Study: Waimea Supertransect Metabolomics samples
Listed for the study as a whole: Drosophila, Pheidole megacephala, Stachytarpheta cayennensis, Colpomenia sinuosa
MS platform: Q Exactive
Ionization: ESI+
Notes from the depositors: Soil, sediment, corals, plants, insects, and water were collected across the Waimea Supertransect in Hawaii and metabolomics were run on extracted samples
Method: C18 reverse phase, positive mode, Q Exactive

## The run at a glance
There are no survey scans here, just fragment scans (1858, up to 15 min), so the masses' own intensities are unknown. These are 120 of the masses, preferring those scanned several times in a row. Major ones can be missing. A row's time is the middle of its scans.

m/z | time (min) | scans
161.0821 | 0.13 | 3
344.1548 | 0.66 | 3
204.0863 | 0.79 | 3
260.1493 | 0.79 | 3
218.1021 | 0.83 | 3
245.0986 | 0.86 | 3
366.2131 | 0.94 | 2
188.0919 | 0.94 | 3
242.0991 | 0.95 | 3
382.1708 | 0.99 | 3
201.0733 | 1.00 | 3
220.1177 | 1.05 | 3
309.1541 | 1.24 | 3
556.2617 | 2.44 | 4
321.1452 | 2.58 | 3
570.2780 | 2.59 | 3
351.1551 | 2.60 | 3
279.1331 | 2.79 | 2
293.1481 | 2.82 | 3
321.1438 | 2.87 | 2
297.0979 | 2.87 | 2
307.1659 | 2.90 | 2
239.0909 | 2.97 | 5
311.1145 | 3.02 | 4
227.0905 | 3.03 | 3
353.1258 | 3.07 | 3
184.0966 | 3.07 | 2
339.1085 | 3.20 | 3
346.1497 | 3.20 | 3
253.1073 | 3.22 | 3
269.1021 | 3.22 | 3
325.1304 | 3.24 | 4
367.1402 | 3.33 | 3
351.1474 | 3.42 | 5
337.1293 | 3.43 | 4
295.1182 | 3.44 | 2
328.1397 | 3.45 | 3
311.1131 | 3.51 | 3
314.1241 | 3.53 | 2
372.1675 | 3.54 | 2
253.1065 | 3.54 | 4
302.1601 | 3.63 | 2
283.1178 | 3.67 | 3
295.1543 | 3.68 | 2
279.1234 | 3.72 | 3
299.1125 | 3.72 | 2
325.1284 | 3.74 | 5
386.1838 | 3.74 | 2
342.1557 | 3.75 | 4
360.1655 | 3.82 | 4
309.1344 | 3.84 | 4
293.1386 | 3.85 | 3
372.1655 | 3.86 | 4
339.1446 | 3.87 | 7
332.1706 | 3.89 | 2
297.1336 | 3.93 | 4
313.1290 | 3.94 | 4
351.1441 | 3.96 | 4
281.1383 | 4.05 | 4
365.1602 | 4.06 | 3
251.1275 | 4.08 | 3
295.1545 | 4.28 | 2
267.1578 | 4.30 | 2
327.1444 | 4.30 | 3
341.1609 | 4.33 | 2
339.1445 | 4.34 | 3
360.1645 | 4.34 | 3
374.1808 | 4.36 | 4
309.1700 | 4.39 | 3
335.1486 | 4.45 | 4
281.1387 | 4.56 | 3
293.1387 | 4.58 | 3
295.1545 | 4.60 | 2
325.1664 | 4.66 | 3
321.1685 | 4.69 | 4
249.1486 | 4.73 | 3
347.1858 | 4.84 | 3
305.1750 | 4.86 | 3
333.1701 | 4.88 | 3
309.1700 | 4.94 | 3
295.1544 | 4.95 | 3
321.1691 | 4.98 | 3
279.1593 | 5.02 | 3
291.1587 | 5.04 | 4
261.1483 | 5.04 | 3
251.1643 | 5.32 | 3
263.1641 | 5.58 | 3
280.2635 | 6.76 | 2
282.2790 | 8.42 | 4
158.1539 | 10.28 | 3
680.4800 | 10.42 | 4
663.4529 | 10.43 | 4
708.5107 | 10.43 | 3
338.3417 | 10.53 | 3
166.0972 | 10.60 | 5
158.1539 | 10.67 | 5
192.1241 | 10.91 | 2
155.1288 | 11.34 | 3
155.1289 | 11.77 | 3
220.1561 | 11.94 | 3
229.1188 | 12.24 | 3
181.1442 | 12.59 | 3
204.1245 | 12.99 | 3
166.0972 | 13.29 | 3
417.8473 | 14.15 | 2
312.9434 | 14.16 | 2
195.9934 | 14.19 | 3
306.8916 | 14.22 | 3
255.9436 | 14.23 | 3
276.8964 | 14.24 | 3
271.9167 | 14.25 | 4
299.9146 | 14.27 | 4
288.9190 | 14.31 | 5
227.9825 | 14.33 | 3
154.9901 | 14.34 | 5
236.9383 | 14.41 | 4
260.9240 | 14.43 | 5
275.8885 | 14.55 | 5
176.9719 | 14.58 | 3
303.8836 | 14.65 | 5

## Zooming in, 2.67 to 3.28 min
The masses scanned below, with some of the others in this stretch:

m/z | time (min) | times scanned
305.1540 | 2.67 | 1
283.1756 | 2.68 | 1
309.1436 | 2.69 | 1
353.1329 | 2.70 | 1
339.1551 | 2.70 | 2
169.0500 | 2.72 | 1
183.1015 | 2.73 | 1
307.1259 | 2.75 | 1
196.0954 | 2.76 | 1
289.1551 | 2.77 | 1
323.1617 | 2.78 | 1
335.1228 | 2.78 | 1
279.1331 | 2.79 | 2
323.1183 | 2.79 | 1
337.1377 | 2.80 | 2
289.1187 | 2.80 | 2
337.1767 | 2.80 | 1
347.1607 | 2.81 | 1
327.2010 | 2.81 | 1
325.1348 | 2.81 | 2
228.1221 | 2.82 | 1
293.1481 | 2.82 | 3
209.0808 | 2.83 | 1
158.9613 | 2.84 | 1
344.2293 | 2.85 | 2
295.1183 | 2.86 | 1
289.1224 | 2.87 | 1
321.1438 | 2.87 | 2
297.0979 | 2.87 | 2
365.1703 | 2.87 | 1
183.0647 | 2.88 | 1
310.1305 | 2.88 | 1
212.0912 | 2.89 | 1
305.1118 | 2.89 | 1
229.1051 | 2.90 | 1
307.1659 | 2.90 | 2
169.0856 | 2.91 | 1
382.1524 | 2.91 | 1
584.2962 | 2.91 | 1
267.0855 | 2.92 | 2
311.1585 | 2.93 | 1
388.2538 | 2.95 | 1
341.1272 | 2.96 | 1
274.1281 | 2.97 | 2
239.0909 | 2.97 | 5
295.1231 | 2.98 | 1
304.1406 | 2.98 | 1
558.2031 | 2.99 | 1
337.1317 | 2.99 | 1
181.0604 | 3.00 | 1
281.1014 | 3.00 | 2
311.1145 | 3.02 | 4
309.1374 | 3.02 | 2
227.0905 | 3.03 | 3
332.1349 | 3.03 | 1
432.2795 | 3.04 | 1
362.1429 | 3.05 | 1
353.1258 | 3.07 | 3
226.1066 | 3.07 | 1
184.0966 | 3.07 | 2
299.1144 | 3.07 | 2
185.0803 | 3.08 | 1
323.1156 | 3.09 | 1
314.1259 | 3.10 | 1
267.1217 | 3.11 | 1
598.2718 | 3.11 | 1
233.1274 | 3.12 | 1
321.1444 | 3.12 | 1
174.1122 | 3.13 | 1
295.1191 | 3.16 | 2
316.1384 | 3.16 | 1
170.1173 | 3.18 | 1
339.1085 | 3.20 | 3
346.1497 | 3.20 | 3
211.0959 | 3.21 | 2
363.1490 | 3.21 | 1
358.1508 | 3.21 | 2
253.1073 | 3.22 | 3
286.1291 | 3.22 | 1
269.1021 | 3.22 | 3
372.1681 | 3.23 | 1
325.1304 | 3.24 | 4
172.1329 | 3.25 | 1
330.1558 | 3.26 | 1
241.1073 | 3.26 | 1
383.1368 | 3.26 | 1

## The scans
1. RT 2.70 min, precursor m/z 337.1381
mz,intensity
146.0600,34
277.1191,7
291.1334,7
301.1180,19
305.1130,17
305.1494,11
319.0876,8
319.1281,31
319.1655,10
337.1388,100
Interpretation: Likely calcium adduct ion: CaC10H28NO7Na+. Confidence 0.53.

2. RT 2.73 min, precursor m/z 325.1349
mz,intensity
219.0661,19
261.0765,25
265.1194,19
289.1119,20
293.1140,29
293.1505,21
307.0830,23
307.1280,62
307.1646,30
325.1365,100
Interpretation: Unassigned.

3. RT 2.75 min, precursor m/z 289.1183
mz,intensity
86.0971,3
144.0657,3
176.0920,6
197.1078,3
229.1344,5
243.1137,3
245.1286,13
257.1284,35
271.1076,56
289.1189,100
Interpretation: Ion formula C15H17N2O4+; adduct and structure open. A better scan would help confirm this. Confidence 0.95.
Peak assignments:
  289.1189 C15H17N2O4+ precursor
  271.1076 C15H15N2O3+ loss of H2O
  245.1286 C14H17N2O2+ loss of CO2
  243.1137 C14H15N2O2+ loss of CH2O2
  197.1078 C13H13N2+ loss of C2H4O4
  144.0657 C6H10NO3+ loss of C9H7NO
  86.0971 C5H12N+

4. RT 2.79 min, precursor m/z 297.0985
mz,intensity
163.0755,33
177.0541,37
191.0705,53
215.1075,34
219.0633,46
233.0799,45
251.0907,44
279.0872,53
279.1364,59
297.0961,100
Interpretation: Ion formula probably C14H17O7+. A better scan would help confirm this. Confidence 0.64.
Peak assignments:
  297.0961 C14H17O7+ precursor
  279.0872 C14H15O6+ loss of H2O
  191.0705 C11H11O3+ loss of C3H6O4
  163.0755 C10H11O2+ loss of C4H6O5

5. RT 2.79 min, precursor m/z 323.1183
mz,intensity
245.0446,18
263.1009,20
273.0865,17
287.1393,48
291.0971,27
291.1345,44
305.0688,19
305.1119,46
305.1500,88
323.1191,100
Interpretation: Unknown.

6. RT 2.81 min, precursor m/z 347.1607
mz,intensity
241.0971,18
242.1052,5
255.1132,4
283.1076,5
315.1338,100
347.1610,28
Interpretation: Tentatively COc1cc(-c2nc3c(n2O)C(=O)CC(C)(C)C3)cc(OC)c1OC or a related isomer (C18H22N2O5, [M+H]+). Confidence 0.52.
Peak assignments:
  347.1610 C18H23N2O5+ precursor
  315.1338 C17H19N2O4+ loss of CH4O
  283.1076 C16H15N2O3+
  255.1132 C15H15N2O2+ loss of C3H8O3
  241.0971 C14H13N2O2+ loss of C4H10O3

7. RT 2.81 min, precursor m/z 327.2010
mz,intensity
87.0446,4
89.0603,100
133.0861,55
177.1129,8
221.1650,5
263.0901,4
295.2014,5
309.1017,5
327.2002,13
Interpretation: Tentatively heptaethylene glycol, OCCOCCOCCOCCOCCOCCOCCO or a related isomer (C14H30O8, [M+H]+). Confidence 0.68.
Chance of each structure for C14H30O8 [M+H]+:
  heptaethylene glycol, OCCOCCOCCOCCOCCOCCOCCO 14%
  none of these 86%
Peak assignments:
  327.2002 C14H31O8+ precursor
  177.1129 C8H17O4+ loss of C6H14O4
  133.0861 C6H13O3+ loss of C8H18O5
  89.0603 C4H9O2+
  87.0446 C4H7O2+

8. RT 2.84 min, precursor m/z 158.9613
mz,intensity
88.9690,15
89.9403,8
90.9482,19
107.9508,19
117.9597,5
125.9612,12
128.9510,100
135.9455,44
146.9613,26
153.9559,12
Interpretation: Likely inorganic or metal-containing ion. Confidence 0.80.

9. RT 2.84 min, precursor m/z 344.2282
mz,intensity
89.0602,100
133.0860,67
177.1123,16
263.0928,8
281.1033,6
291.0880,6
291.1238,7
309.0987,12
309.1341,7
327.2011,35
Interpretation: Comes out with scan 7, and together they fit one molecule, C14H30O8, as [M+H]+ there and [M+NH4]+ here. Likely heptaethylene glycol, OCCOCCOCCOCCOCCOCCOCCO or a close isomer (C14H30O8, [M+NH4]+). Confidence 0.89.
Chance of each structure for C14H30O8 [M+NH4]+:
  heptaethylene glycol, OCCOCCOCCOCCOCCOCCOCCO 14%
  none of these 86%
Peak assignments:
  327.2011 C14H31O8+ loss of NH3
  177.1123 C8H17O4+
  133.0860 C6H13O3+
  89.0602 C4H9O2+

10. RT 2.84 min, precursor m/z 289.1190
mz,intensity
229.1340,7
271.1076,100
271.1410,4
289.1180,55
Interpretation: C15H17N2O4+; most likely C15H16N2O4 as [M+H]+. No structure assigned. Confidence 0.75.
Peak assignments:
  289.1180 C15H17N2O4+ precursor
  271.1076 C15H15N2O3+ loss of H2O

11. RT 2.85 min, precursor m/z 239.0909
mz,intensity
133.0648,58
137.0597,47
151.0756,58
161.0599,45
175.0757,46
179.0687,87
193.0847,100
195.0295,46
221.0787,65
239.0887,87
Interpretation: Neutral losses: CH2O2 + H2O to 175.0757.

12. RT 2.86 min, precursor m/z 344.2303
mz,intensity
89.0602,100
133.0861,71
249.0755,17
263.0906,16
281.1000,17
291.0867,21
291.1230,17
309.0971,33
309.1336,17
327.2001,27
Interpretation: Appears at about the same time as scan 7, and the two masses fit one molecule, C14H30O8, as [M+H]+ there and [M+NH4]+ here. Likely heptaethylene glycol, OCCOCCOCCOCCOCCOCCOCCO or a close isomer (C14H30O8, [M+NH4]+).

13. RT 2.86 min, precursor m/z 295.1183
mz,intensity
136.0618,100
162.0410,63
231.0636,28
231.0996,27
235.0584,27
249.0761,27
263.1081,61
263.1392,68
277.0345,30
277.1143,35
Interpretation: Ion formula C15H19O6+; adduct and structure open. A better scan would help confirm this.

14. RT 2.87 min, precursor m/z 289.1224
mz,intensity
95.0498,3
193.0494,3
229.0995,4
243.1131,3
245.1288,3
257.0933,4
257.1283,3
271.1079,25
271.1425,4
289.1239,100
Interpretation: Small ions: 95.0498 C6H7O+.

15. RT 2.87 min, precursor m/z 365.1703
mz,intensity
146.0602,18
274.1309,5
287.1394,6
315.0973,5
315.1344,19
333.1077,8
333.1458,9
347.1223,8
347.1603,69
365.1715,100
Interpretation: Ion formula C18H25N2O6+; adduct and structure open. A better scan would help confirm this. Confidence 0.95.
Peak assignments:
  365.1715 C18H25N2O6+ precursor
  347.1603 C18H23N2O5+ loss of H2O
  333.1458 C17H21N2O5+ loss of CH4O
  315.1344 C17H19N2O4+
  287.1394 C16H19N2O3+ loss of C2H6O3
  274.1309 C12H20NO6+ loss of C6H5N
  146.0602 C9H8NO+

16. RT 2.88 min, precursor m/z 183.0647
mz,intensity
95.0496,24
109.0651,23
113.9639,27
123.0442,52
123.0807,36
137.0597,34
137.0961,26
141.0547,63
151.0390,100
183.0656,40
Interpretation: Ion formula C9H11O4+; adduct and structure open. Confidence 1.00.
Peak assignments:
  183.0656 C9H11O4+ precursor
  151.0390 C8H7O3+ loss of CH4O
  141.0547 C7H9O3+ loss of C2H2O
  137.0597 C8H9O2+ loss of CH2O2
  123.0442 C7H7O2+ loss of C2H4O2
  109.0651 C7H9O+ loss of C2H2O3
  95.0496 C6H7O+ loss of C3H4O3

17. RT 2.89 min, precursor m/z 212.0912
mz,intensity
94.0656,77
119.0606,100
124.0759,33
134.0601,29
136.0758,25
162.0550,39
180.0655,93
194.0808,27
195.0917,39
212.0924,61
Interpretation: Ion formula C10H14NO4+; adduct and structure open. Confidence 1.00.
Peak assignments:
  212.0924 C10H14NO4+ precursor
  194.0808 C10H12NO3+ loss of H2O
  180.0655 C9H10NO3+ loss of CH4O
  162.0550 C9H8NO2+
  136.0758 C8H10NO+ loss of C2H4O3
  134.0601 C8H8NO+ loss of C2H6O3
  124.0759 C7H10NO+ loss of C3H4O3
  94.0656 C6H8N+ loss of C4H6O4

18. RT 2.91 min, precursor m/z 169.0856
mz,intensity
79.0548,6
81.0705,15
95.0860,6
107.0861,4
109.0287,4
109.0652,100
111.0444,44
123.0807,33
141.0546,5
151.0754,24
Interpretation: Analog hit: 3-hydroxy-4,6-nonadienoic acid | CCC=CC=CC(O)CC(=O)O | [M+H-H2O]+ | delta +15.9949 | +O. Ion formula C9H13O3+. The formula is firmer than the structure.
Peak assignments:
  151.0754 C9H11O2+ loss of H2O
  123.0807 C8H11O+ loss of CH2O2
  111.0444 C6H7O2+ loss of C3H6O
  109.0652 C7H9O+ loss of C2H4O2
  107.0861 C8H11+ loss of CH2O3
  81.0705 C6H9+ loss of C3H4O3
  79.0548 C6H7+ loss of C3H6O3

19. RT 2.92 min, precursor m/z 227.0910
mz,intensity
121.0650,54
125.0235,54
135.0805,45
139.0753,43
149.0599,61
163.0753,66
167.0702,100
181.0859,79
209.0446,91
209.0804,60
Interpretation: C11H15O5+; most likely C11H14O5 as [M+H]+. No structure assigned. Confidence 0.89.
Peak assignments:
  209.0804 C11H13O4+ loss of H2O
  181.0859 C10H13O3+ loss of CH2O2
  167.0702 C9H11O3+ loss of C2H4O2
  163.0753 C10H11O2+ loss of CH2O2 + H2O
  149.0599 C9H9O2+ loss of C2H6O3
  139.0753 C8H11O2+ loss of C3H4O3
  135.0805 C9H11O+ loss of C2H4O4
  125.0235 C6H5O3+ loss of C5H10O2
  121.0650 C8H9O+ loss of C3H6O4

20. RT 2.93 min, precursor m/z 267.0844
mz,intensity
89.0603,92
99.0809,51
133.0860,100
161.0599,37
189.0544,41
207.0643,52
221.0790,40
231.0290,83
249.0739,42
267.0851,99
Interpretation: C11H16NaO6+; most likely C11H16O6 as [M+Na]+. No structure assigned. A better scan would help confirm this. Confidence 0.89.
Peak assignments:
  267.0851 C11H16NaO6+ precursor
  249.0739 C11H14NaO5+ loss of H2O
  221.0790 C10H14NaO4+ loss of CH2O2
  207.0643 C9H12NaO4+ loss of C2H4O2
  189.0544 C11H9O3+
  161.0599 C10H9O2+
  133.0860 C6H13O3+ loss of C5H3NaO3
  99.0809 C6H11O+ loss of C5H5NaO5
  89.0603 C4H9O2+ loss of C7H7NaO4

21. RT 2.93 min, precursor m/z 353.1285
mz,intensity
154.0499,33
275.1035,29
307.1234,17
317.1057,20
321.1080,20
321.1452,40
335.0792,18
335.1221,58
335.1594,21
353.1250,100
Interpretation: Neutral losses: CH2O2 to 307.1234.

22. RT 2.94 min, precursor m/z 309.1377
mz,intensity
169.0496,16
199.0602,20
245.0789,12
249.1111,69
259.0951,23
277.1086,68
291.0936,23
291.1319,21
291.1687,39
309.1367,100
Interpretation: Not annotated.

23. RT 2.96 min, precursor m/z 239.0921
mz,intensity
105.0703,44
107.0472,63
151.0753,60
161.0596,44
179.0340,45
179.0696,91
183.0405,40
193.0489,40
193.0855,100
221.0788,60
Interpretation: Ion formula C12H15O5+; adduct and structure open. Confidence 0.95.
Peak assignments:
  193.0855 C11H13O3+ loss of CH2O2
  179.0340 C9H7O4+ loss of C3H8O
  161.0596 C10H9O2+ loss of C2H6O3
  151.0753 C9H11O2+ loss of C3H4O3
  105.0703 C8H9+ loss of C4H6O5

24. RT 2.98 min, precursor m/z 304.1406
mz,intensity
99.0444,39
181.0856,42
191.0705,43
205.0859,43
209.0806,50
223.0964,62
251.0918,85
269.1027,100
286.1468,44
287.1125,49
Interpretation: C13H22NO7+; most likely C13H18O7 as [M+NH4]+. No structure assigned. Confidence 0.94.
Peak assignments:
  287.1125 C13H19O7+ loss of NH3
  269.1027 C13H17O6+ loss of H2O + NH3
  251.0918 C13H15O5+ loss of 2 H2O + NH3
  223.0964 C12H15O4+
  209.0806 C11H13O4+
  205.0859 C12H13O3+
  191.0705 C11H11O3+
  181.0856 C10H13O3+ loss of C3H9NO4
  99.0444 C5H7O2+

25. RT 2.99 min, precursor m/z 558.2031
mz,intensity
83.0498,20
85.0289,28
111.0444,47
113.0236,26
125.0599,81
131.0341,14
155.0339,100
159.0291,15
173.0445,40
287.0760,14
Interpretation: C21H36NO16+; most likely C21H32O16 as [M+NH4]+. No structure assigned. Confidence 0.99.
Peak assignments:
  287.0760 C12H15O8+
  173.0445 C7H9O5+
  159.0291 C6H7O5+
  155.0339 C7H7O4+
  131.0341 C5H7O4+
  125.0599 C7H9O2+
  113.0236 C5H5O3+
  111.0444 C6H7O2+
  85.0289 C4H5O2+
  83.0498 C5H7O+

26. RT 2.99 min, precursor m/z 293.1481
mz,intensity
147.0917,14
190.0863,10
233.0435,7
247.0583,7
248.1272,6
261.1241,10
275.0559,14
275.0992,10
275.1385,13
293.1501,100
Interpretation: Ion formula probably C15H21N2O4+. A better scan would help confirm this. Confidence 0.84.
Chance of each structure for C15H20N2O4 [M+H]+:
  Bripiodionen, CC(C)C1OC(=C2C(=O)C(CC(N)=O)N=C2O)C=CC1C 12%
  Epiderstatin, CC1CC(C)C(O)=NC1=CC(=O)CC1CC(=O)N=C(O)C1 9%
  CC1CC(C)C(O)=C(C(=N)CC2CC(=O)NC(=O)C2)C1=O 3%
  none of these 76%
Peak assignments:
  293.1501 C15H21N2O4+ precursor
  275.1385 C15H19N2O3+ loss of H2O
  261.1241 C14H17N2O3+ loss of CH4O
  190.0863 C11H12NO2+ loss of C4H9NO2
  147.0917 C9H11N2+ loss of C6H10O4

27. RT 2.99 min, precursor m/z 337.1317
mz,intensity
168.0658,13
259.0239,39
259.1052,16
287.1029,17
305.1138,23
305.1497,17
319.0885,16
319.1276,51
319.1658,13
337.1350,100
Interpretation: Unknown.

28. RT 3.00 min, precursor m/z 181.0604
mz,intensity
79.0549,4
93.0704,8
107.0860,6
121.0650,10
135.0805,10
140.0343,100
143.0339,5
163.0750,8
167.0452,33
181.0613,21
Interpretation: Ion formula C8H9N2O3+; adduct and structure open. Confidence 1.00. Likely class: Pyridines and derivatives.
Peak assignments:
  181.0613 C8H9N2O3+ precursor
  167.0452 C7H7N2O3+ loss of CH2
  140.0343 C6H6NO3+ loss of C2H3N
  93.0704 C7H9+ loss of CN2O3
  79.0549 C6H7+ loss of C2H2N2O3

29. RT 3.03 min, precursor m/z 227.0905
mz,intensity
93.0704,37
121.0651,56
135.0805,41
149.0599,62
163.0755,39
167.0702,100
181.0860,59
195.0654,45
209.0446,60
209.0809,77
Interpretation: Ion formula C11H15O5+; adduct and structure open. Confidence 0.99.
Peak assignments:
  209.0809 C11H13O4+ loss of H2O
  195.0654 C10H11O4+ loss of CH4O
  181.0860 C10H13O3+ loss of CH2O2
  167.0702 C9H11O3+ loss of C2H4O2
  163.0755 C10H11O2+ loss of CH2O2 + H2O
  149.0599 C9H9O2+ loss of C2H6O3
  135.0805 C9H11O+ loss of C2H4O4
  121.0651 C8H9O+ loss of C3H6O4
  93.0704 C7H9+ loss of C4H6O5

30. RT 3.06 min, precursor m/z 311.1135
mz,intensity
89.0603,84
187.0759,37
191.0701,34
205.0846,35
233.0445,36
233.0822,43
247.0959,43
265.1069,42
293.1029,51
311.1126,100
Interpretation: Neutral losses: H2O to 293.1029. Formula candidates: C15H19O7+ 0.57. The first would be C15H18O7 as [M+H]+. Assuming C15H19O7+: fragment formulas: 293.1029 C15H17O6+, 265.1069 C14H17O5+, 247.0959 C14H15O4+, 233.0822 C13H13O4+, 233.0445 C12H9O5+, 191.0701 C11H11O3+, 187.0759 C12H11O2+, 89.0603 C4H9O2+.

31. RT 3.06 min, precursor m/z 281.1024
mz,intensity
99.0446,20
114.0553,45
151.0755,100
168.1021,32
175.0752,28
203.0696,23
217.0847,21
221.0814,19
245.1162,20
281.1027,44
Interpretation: Ion formula C14H17O6+; adduct and structure open. A better scan would help confirm this.

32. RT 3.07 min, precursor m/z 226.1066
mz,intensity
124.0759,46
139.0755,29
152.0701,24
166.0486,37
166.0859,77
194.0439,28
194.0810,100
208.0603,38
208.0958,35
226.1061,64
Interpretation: Neutral losses: H2O to 208.0958, CH4O to 194.0810, C2H4O2 to 166.0859. Formula candidates: C11H16NO4+ 0.87. The first would be C11H15NO4 as [M+H]+. Assuming C11H16NO4+: fragments: 194.0810 C10H12NO3+, 166.0859 C9H12NO2+, 139.0755 C8H11O2+, 124.0759 C7H10NO+.

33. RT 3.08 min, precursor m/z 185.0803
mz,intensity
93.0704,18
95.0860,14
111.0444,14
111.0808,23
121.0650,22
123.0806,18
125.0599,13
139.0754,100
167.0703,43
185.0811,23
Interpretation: Ion formula C9H13O4+; adduct and structure open. Confidence 0.97.
Peak assignments:
  185.0811 C9H13O4+ precursor
  167.0703 C9H11O3+ loss of H2O
  139.0754 C8H11O2+ loss of CH2O2
  125.0599 C7H9O2+ loss of C2H4O2
  123.0806 C8H11O+ loss of CH2O3
  121.0650 C8H9O+ loss of CH2O2 + H2O
  111.0808 C7H11O+ loss of C2H2O3
  111.0444 C6H7O2+ loss of C3H6O2
  95.0860 C7H11+ loss of C2H2O4
  93.0704 C7H9+ loss of C2H4O4

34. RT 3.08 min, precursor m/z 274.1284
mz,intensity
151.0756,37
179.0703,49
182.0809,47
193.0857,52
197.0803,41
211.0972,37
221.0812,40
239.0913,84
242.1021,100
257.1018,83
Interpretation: Ion formula C12H20NO6+; adduct and structure open. Confidence 0.99.
Peak assignments:
  257.1018 C12H17O6+ loss of NH3
  242.1021 C11H16NO5+ loss of CH4O
  239.0913 C12H15O5+ loss of H2O + NH3
  221.0812 C12H13O4+ loss of 2 H2O + NH3
  211.0972 C11H15O4+ loss of CH5NO2
  197.0803 C10H13O4+ loss of C2H7NO2
  193.0857 C11H13O3+
  182.0809 C9H12NO3+ loss of C3H8O3
  179.0703 C10H11O3+
  151.0756 C9H11O2+ loss of C3H9NO4

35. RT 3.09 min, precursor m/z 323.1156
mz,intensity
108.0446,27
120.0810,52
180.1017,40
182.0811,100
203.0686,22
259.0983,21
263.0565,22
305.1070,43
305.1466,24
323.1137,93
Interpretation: Neutral losses: H2O to 305.1070. Small ions: 120.0810 C8H10N+.

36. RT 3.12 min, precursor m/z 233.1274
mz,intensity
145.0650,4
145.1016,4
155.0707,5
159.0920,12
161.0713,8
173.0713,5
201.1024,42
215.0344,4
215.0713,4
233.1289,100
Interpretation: Ion formula C13H17N2O2+; adduct and structure open. Confidence 0.99.
Peak assignments:
  233.1289 C13H17N2O2+ precursor
  201.1024 C12H13N2O+ loss of CH4O
  173.0713 C10H9N2O+ loss of C3H8O
  161.0713 C9H9N2O+ loss of C4H8O
  159.0920 C10H11N2+ loss of C3H6O2
  145.1016 C11H13+ loss of C2H4N2O2
  145.0650 C10H9O+ loss of C3H8N2O

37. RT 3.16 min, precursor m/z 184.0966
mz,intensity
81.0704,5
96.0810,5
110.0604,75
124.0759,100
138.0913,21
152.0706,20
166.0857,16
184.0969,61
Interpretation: Ion formula C9H14NO3+; adduct and structure open. Confidence 1.00.
Peak assignments:
  184.0969 C9H14NO3+ precursor
  152.0706 C8H10NO2+ loss of CH4O
  138.0913 C8H12NO+ loss of CH2O2
  124.0759 C7H10NO+ loss of C2H4O2
  110.0604 C6H8NO+ loss of C3H6O2
  96.0810 C6H10N+ loss of C3H4O3
  81.0704 C6H9+ loss of C3H5NO3

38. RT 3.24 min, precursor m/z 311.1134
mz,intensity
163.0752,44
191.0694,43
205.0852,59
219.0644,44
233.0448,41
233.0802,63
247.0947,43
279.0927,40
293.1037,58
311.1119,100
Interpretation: Ion formula C15H19O7+; adduct and structure open. Another ion of the same compound would help confirm this. Confidence 0.93.
Peak assignments:
  311.1119 C15H19O7+ precursor
  293.1037 C15H17O6+ loss of H2O
  233.0802 C13H13O4+ loss of C2H6O3
  233.0448 C12H9O5+
  163.0752 C10H11O2+ loss of C5H8O5

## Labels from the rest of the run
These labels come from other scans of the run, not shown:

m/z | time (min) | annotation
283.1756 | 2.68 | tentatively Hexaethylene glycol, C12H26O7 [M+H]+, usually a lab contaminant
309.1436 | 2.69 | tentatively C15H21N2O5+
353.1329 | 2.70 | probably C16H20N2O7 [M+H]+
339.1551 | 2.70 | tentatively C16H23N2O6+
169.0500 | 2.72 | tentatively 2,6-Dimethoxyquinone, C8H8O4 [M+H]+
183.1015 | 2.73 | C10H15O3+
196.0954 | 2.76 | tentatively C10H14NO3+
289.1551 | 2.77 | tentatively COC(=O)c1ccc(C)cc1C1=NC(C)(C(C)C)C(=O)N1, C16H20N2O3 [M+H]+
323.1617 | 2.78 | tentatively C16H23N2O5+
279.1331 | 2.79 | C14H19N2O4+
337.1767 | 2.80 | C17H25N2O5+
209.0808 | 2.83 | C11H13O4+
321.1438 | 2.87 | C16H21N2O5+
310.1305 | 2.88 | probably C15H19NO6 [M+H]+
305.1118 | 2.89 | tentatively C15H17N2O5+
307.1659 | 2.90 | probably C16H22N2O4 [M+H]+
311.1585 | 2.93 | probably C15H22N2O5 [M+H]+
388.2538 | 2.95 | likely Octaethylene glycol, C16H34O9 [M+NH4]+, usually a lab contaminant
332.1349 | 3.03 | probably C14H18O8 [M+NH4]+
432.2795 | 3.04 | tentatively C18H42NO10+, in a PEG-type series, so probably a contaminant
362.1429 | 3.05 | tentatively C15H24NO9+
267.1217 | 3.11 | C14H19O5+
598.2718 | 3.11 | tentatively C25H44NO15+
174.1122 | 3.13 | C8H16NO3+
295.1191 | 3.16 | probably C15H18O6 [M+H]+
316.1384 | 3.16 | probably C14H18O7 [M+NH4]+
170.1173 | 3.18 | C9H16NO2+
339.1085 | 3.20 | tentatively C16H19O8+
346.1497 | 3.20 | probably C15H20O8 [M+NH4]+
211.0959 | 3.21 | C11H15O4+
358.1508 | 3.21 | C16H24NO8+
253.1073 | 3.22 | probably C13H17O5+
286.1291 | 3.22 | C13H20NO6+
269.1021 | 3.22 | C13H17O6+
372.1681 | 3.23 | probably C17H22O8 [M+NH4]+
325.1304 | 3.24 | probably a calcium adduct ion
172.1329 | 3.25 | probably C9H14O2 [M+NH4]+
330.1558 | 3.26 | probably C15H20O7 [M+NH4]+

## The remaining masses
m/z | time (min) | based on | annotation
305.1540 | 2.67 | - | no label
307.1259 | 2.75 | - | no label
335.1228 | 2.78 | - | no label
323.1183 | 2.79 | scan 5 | no label
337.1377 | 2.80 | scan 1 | probably a calcium adduct ion
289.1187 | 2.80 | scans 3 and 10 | probably C15H16N2O4 [M+H]+
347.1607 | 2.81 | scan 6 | tentatively COc1cc(-c2nc3c(n2O)C(=O)CC(C)(C)C3)cc(OC)c1OC or an isomer, C18H22N2O5 [M+H]+
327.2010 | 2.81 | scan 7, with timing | probably [M+H]+ of the molecule that gives 344.2293 (likely heptaethylene glycol or an isomer), usually a lab contaminant
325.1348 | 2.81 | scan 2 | no label
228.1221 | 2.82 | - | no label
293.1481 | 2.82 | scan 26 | tentatively C15H21N2O4+
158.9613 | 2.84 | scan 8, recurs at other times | probably an inorganic or metal-containing ion (perhaps background, or a peak's tail)
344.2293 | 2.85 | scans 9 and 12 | likely heptaethylene glycol or an isomer, C14H30O8 [M+NH4]+, usually a lab contaminant
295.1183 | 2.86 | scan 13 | probably C15H19O6+
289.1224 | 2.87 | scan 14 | no label
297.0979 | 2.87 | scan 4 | tentatively C14H17O7+
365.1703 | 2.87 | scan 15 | probably C18H25N2O6+
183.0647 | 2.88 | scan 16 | C9H11O4+
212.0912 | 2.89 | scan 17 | C10H14NO4+
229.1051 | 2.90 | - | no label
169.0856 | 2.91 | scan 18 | C9H13O3+
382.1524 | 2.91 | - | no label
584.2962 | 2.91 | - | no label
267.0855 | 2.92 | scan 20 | probably C11H16O6 [M+Na]+
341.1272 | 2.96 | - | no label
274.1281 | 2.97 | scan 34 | C12H20NO6+
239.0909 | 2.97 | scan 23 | C12H15O5+
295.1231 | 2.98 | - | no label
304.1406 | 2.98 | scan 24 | probably C13H18O7 [M+NH4]+
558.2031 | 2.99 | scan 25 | probably C21H32O16 [M+NH4]+
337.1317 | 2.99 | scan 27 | no label
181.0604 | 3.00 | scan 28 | C8H9N2O3+
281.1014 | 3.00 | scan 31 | probably C14H17O6+
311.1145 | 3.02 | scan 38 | probably C15H19O7+
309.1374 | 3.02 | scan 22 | no label
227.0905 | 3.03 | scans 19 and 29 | probably C11H14O5 [M+H]+
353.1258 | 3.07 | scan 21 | no label
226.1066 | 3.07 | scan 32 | no label
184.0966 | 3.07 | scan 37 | C9H14NO3+
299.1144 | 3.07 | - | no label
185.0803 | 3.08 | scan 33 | C9H13O4+
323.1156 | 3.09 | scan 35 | no label
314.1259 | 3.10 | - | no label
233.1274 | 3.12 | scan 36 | C13H17N2O2+
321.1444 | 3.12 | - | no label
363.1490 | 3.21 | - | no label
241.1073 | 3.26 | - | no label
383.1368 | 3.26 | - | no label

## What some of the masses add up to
- At 2.85 min, 2 masses probably come from one molecule, likely heptaethylene glycol or an isomer (C14H30O8), usually a lab contaminant: 344.2293 [M+NH4]+ and 327.2010 [M+H]+.